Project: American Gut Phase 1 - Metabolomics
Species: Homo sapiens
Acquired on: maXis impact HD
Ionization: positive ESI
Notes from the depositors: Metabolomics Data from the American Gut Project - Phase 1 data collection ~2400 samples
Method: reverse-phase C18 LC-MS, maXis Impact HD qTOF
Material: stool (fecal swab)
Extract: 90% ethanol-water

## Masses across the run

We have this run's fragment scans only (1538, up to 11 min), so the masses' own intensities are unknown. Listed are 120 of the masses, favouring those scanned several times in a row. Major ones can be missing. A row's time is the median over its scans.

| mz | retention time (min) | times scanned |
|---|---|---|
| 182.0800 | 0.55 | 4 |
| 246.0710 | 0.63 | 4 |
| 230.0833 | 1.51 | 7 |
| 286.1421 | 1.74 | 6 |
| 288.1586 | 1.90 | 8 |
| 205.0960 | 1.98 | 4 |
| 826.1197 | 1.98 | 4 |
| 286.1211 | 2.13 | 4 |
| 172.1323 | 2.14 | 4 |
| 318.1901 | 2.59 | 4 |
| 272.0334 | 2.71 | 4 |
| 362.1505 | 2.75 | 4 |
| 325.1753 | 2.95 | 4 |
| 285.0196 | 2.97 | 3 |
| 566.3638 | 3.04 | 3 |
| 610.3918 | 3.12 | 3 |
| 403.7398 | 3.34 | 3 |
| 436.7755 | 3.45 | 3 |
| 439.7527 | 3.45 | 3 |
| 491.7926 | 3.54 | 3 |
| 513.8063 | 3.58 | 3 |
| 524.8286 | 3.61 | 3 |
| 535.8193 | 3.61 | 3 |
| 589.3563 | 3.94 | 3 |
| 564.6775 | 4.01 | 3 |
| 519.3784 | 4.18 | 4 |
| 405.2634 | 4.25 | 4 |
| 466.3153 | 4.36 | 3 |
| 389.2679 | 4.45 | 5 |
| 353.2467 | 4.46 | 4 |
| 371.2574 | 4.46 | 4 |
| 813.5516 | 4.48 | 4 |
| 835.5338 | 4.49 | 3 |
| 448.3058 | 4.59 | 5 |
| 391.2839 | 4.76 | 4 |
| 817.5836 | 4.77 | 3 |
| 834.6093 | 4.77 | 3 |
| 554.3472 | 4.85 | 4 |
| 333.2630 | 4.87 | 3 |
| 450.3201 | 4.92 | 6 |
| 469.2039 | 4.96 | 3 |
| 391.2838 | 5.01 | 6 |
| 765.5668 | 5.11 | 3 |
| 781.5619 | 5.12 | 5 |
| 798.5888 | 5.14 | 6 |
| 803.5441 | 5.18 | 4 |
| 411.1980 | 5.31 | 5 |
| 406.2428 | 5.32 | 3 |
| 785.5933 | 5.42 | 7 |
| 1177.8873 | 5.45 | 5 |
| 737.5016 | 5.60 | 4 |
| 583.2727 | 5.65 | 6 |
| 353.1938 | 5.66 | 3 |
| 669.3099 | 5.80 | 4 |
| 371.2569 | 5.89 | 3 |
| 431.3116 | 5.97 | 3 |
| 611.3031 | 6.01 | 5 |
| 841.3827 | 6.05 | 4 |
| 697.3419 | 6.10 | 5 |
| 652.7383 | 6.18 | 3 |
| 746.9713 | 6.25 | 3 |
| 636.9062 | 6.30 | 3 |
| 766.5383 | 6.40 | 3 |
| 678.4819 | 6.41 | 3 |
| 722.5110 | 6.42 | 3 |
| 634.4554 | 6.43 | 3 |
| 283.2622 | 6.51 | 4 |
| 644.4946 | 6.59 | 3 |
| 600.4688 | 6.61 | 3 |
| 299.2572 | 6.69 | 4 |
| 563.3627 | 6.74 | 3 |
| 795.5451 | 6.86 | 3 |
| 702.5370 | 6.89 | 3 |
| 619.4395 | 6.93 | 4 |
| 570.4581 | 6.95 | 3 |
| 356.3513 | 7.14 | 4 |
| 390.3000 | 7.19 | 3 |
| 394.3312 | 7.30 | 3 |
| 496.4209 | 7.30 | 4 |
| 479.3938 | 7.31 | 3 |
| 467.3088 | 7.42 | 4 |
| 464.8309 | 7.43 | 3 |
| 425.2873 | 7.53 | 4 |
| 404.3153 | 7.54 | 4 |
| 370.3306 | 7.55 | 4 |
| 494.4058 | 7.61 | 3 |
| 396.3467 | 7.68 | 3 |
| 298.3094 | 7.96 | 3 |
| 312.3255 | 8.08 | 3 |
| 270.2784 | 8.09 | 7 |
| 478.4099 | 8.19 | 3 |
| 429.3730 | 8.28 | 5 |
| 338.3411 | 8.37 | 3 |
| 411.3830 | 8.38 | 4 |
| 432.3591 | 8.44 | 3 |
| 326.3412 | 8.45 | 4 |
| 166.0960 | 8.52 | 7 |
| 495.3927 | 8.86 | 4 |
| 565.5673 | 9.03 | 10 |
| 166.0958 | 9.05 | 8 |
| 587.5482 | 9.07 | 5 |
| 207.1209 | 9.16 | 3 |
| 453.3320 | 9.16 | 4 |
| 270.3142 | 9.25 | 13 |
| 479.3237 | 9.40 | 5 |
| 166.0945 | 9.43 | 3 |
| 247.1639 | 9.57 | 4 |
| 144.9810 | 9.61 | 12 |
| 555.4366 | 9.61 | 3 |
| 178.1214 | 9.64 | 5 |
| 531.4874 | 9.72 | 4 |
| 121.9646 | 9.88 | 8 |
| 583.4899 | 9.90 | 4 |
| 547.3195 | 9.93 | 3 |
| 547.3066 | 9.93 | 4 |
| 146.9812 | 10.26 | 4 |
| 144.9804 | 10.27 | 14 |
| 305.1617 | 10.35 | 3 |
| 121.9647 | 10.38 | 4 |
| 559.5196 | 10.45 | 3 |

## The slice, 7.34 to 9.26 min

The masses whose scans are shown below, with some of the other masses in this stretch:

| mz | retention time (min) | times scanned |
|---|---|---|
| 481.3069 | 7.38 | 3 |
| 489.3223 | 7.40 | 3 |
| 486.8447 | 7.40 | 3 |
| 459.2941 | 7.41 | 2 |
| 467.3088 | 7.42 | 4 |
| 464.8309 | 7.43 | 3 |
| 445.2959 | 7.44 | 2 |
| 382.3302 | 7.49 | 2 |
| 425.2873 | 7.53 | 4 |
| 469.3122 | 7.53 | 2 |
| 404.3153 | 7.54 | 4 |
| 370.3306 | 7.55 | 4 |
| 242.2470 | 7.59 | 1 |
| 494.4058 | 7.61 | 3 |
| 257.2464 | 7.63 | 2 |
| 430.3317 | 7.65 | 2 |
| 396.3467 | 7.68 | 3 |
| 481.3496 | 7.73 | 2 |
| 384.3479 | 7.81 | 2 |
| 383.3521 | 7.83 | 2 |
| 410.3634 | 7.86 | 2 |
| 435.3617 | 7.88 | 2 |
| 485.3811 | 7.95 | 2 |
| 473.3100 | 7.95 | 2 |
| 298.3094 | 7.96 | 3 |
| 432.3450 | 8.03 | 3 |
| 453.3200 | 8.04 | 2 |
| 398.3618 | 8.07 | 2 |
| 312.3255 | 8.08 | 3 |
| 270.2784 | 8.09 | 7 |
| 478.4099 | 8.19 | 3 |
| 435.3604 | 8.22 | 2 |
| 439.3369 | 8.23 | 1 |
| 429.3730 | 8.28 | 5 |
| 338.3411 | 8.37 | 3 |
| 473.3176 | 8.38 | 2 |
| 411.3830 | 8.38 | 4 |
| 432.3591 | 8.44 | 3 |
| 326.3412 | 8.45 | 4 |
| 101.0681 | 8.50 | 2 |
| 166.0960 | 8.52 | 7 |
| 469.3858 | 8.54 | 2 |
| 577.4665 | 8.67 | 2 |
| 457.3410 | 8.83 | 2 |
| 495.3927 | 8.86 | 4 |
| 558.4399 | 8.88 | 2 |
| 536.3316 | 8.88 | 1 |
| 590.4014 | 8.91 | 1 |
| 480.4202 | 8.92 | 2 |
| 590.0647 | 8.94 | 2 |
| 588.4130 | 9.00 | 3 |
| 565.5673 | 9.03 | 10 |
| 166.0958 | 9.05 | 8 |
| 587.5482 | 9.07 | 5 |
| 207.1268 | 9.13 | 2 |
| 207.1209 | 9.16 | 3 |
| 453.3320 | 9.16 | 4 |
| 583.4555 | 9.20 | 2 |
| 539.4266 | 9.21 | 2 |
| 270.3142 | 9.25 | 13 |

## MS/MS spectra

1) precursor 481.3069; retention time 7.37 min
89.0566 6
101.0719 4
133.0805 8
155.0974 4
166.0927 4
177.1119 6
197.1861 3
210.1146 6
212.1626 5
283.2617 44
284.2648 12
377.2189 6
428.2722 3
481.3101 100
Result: Tentative composition C29H46KO3+. Another ion of the same compound would help confirm this. Confidence 0.62.
Annotated peaks: m/z 283.2617 C18H35O2+ (loss of C11H11KO); m/z 377.2189 C24H34KO+ (loss of C5H12O2); m/z 481.3101 C29H46KO3+ precursor

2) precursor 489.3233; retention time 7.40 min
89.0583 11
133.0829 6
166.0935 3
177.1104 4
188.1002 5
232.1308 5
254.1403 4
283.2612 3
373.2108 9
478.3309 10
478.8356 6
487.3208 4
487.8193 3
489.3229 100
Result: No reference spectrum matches. Formula: undetermined. Small ions: 89.0583 C4H9O2+.

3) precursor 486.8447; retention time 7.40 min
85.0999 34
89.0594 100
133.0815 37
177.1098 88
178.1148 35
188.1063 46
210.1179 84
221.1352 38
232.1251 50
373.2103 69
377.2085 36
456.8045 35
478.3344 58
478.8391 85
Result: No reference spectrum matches. Formula: undetermined. Small ions: 89.0594 C4H9O2+, 85.0999 C6H13+.

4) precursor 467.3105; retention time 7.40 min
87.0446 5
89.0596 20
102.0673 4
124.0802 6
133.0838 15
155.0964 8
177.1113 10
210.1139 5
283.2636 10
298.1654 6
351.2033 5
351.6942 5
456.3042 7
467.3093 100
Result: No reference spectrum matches. Formula: undetermined. Small ions: 89.0596 C4H9O2+, 87.0446 C4H7O2+.

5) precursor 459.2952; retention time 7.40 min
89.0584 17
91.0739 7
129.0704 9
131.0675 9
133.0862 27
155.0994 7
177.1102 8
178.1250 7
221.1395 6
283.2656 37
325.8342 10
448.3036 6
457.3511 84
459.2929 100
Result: Tentative composition C24H43O8+. This scan alone may not settle the call.

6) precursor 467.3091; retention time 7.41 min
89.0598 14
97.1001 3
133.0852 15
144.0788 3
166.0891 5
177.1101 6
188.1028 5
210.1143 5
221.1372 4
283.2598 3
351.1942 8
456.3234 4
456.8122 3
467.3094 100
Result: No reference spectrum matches. Formula: undetermined. Small ions: 97.1001 C7H13+, 89.0598 C4H9O2+.

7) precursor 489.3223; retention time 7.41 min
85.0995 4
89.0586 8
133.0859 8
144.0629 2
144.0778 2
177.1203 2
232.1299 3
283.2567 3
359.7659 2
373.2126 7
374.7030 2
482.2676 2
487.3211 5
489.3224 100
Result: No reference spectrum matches. Formula: undetermined. Small ions: 89.0586 C4H9O2+, 85.0995 C6H13+.

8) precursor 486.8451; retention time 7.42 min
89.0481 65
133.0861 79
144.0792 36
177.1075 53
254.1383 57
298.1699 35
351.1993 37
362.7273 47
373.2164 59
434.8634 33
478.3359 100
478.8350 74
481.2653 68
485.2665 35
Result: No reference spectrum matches. Formula: undetermined.

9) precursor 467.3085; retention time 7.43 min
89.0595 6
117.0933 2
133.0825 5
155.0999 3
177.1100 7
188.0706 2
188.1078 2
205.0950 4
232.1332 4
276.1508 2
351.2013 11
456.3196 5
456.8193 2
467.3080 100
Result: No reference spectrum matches. Formula: undetermined. Small ions: 89.0595 C4H9O2+.

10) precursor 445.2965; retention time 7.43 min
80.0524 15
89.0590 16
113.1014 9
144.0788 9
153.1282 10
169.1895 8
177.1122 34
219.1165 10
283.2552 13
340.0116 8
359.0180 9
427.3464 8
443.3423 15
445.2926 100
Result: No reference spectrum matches. Formula: undetermined. Small ions: 153.1282 C10H17O+, 89.0590 C4H9O2+.

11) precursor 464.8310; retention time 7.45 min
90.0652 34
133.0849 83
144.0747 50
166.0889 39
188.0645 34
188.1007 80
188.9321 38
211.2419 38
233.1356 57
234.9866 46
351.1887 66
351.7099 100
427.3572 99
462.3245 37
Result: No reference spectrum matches. Formula: undetermined.

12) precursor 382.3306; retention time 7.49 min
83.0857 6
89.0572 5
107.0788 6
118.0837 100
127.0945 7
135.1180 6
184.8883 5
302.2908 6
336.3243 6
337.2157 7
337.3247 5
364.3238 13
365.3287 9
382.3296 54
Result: Ion formula C23H44NO3+; adduct and structure open. This scan alone may not settle the call. Some main peaks are unassigned, so the spectrum may be mixed.

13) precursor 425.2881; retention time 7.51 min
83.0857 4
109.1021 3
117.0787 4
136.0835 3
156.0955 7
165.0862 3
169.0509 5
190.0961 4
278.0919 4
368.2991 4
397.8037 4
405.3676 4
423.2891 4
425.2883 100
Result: Tentative composition C22H42NaO6+. This scan alone may not settle the call.

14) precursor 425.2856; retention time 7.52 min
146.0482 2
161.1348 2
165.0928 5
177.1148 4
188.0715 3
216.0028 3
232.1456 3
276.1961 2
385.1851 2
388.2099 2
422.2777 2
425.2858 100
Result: Tentative composition C22H42NaO6+. This scan alone may not settle the call.

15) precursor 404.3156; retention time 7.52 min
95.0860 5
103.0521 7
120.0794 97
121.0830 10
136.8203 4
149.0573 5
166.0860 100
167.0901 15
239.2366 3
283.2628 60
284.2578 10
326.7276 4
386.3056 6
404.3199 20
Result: [M+H]+ of C25H41NO3; probably Phe-C16:0, CCCCCCCCCCCCCCCC(=O)NC(Cc1ccccc1)C(=O)O or a near isomer. Confidence 0.86. Likely class: Carboxylic acids and derivatives.
Annotated peaks: m/z 95.0860 C7H11+; m/z 103.0521 C8H7+; m/z 120.0794 C8H10N+; m/z 149.0573 C9H9O2+; m/z 166.0860 C9H12NO2+; m/z 283.2628 C18H35O2+ (loss of C7H7NO); m/z 284.2578 C17H34NO2+ (loss of C8H8O); m/z 386.3056 C25H40NO2+ (loss of H2O)

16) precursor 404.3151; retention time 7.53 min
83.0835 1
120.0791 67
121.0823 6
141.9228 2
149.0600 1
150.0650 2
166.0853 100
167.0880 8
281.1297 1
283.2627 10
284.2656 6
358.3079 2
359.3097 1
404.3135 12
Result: Level 2: Phe-C16:0 | C25H41NO3 | [M+H]+ | CCCCCCCCCCCCCCCC(=O)NC(Cc1ccccc1)C(=O)O Branching and double-bond position are not determined by this spectrum.
Annotated peaks: m/z 83.0835 C6H11+; m/z 120.0791 C8H10N+; m/z 149.0600 C9H9O2+; m/z 166.0853 C9H12NO2+; m/z 283.2627 C18H35O2+ (loss of C7H7NO); m/z 358.3079 C24H40NO+ (loss of CH2O2); m/z 404.3135 C25H42NO3+ precursor

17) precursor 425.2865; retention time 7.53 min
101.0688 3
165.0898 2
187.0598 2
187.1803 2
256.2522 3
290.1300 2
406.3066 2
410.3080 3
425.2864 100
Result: Tentative composition C22H42NaO6+. This scan alone may not settle the call.

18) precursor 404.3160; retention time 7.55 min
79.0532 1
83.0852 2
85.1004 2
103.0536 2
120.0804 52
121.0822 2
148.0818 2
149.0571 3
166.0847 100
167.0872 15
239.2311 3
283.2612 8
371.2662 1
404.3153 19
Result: [M+H]+ of C25H41NO3; probably Phe-C16:0, CCCCCCCCCCCCCCCC(=O)NC(Cc1ccccc1)C(=O)O or a near isomer. Confidence 0.89. Likely class: Carboxylic acids and derivatives.
Annotated peaks: m/z 120.0804 C8H10N+; m/z 166.0847 C9H12NO2+; m/z 283.2612 C18H35O2+ (loss of C7H7NO); m/z 404.3153 C25H42NO3+ precursor

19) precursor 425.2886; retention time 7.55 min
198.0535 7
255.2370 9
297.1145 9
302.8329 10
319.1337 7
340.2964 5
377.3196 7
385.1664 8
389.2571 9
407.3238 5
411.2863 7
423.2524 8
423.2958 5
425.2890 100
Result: Tentative composition C22H42NaO6+. This scan alone may not settle the call.

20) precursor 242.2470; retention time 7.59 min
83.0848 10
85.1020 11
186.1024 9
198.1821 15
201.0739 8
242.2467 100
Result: Ion formula C15H32NO+; adduct and structure open. Confidence 0.93.
Chance of each structure for C15H31NO [M+H]+: 0.07 6-Acetamidotridecane, CCCCCCCC(CCCCC)NC(C)=O; 0.03 Pentadecanamide, CCCCCCCCCCCCCCC(N)=O; 0.90 something else
Annotated peaks: m/z 83.0848 C6H11+ (loss of C9H21NO); m/z 85.1020 C6H13+ (loss of C9H19NO); m/z 198.1821 C12H24NO+ (loss of C3H8); m/z 242.2467 C15H32NO+ precursor

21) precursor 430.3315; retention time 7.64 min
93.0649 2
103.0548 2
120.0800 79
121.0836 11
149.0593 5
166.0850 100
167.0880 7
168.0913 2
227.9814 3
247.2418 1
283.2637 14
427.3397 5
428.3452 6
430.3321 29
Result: C27H44NO3+; most likely C27H43NO3 as [M+H]+. No structure assigned. Confidence 0.97. Likely class: Carboxylic acids and derivatives.
Annotated peaks: m/z 120.0800 C8H10N+; m/z 149.0593 C9H9O2+; m/z 166.0850 C9H12NO2+; m/z 283.2637 C18H35O2+ (loss of C9H9NO); m/z 430.3321 C27H44NO3+ precursor

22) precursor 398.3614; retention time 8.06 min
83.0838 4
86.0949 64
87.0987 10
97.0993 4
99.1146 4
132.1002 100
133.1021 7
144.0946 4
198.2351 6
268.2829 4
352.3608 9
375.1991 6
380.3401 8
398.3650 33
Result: C24H47NO3, [M+H]+: CC(C)CC(NC(=O)CCCCCCCCCCCCCCCCC)C(=O)O or an isomer (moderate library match). Branching and double-bond position are not determined by this spectrum.
Annotated peaks: m/z 83.0838 C6H11+; m/z 86.0949 C5H12N+; m/z 97.0993 C7H13+; m/z 132.1002 C6H14NO2+; m/z 398.3650 C24H48NO3+ precursor

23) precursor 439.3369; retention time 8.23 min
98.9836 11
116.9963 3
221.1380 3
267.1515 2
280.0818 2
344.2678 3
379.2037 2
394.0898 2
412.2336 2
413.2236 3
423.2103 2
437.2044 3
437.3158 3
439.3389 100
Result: Tentative composition C24H48NaO5+. Another ion of the same compound would help confirm this.

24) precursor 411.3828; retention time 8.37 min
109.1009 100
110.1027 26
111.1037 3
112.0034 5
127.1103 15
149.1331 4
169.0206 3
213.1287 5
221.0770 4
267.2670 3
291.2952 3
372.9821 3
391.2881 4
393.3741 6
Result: Ion formula C26H51O3+; adduct and structure open. Confidence 1.00. Likely class: Fatty Acyls.
Annotated peaks: m/z 109.1009 C8H13+; m/z 127.1103 C8H15O+; m/z 393.3741 C26H49O2+ (loss of H2O)

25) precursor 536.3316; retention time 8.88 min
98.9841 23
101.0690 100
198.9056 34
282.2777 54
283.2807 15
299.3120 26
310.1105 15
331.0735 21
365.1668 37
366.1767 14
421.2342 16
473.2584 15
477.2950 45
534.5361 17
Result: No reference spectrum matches. Formula: undetermined. Small ions: 101.0690 C4H9N2O+.

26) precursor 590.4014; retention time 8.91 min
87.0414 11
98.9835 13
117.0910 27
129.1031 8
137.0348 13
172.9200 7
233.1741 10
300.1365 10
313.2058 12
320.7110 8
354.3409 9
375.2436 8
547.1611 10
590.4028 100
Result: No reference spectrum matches. Formula: undetermined. Small ions: 129.1031 C6H13N2O+.

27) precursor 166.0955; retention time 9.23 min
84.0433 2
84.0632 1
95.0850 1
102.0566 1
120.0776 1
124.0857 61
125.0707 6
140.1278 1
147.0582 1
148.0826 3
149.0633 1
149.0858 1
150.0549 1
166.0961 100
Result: C8H12N3O+; most likely C8H11N3O as [M+H]+. No structure assigned. Confidence 0.89.
Chance of each structure for C8H11N3O [M+H]+: 0.08 CC(=O)Nc1ccc(C)c(N)n1 (in silico); 0.04 CC(=O)Nc1cc(C)cc(N)n1 (in silico); 0.03 CC(=O)Nc1nc(N)ccc1C (in silico); 0.85 something else
Annotated peaks: m/z 124.0857 C6H10N3+ (loss of C2H2O); m/z 125.0707 C6H9N2O+ (loss of C2H3N); m/z 166.0961 C8H12N3O+ precursor

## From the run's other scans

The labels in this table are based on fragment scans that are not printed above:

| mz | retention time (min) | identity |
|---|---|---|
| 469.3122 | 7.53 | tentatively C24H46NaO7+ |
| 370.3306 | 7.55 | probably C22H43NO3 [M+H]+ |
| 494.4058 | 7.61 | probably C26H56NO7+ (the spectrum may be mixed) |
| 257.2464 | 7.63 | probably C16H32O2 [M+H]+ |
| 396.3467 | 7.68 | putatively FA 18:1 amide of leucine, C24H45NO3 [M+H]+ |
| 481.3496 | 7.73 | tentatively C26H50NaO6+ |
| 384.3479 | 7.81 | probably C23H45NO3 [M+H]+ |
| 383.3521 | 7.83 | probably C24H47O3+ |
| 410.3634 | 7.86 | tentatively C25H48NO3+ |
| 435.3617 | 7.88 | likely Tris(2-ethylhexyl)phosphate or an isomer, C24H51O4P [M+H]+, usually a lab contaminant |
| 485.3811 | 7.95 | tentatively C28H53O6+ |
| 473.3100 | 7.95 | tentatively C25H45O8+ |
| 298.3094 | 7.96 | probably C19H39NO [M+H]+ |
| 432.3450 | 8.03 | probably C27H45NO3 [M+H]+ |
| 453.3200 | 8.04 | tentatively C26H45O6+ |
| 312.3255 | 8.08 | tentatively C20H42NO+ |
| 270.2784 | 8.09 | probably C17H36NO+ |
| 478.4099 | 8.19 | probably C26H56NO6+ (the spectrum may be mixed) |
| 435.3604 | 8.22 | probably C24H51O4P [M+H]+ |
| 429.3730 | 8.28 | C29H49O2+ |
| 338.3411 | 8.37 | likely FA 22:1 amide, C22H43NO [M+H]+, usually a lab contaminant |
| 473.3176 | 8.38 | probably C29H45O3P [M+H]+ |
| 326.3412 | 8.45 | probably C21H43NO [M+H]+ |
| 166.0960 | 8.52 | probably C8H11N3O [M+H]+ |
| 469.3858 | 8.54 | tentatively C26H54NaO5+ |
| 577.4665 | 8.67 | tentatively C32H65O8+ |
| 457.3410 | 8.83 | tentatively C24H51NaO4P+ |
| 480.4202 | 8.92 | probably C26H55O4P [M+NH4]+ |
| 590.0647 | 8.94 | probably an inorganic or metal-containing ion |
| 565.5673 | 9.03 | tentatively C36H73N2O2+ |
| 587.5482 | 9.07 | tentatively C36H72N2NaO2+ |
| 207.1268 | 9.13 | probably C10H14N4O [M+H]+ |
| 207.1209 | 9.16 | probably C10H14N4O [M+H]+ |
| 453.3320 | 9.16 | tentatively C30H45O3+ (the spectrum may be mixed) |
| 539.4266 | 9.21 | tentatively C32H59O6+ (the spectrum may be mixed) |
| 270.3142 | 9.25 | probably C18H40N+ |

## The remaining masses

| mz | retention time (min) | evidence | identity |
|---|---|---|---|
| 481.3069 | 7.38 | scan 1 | tentatively C29H46KO3+ |
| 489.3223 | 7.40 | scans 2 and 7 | no label |
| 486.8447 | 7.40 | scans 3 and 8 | no label |
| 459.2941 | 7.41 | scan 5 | tentatively C24H43O8+ |
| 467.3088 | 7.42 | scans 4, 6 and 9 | no label |
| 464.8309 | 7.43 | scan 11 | no label |
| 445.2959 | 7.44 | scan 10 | no label |
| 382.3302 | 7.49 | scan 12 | probably C23H44NO3+ (the spectrum may be mixed) |
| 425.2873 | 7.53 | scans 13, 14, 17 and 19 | tentatively C22H42NaO6+ |
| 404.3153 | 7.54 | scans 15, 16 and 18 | likely Phe-C16:0 or an isomer, C25H41NO3 [M+H]+ |
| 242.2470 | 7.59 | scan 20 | C15H32NO+ |
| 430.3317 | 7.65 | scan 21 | probably C27H43NO3 [M+H]+ |
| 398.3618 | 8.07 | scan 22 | tentatively CCCCCCCCCCCCCCCCCC(=O)NC(CC(C)C)C(=O)O or an isomer, C24H47NO3 [M+H]+ |
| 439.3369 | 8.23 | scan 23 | tentatively C24H48NaO5+ |
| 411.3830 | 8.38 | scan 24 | C26H51O3+ |
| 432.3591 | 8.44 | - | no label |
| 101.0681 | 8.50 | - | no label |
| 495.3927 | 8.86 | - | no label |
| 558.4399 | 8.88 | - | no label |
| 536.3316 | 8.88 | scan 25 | no label |
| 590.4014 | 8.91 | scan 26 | no label |
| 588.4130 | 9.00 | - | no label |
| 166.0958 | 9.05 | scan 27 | probably C8H11N3O [M+H]+ |
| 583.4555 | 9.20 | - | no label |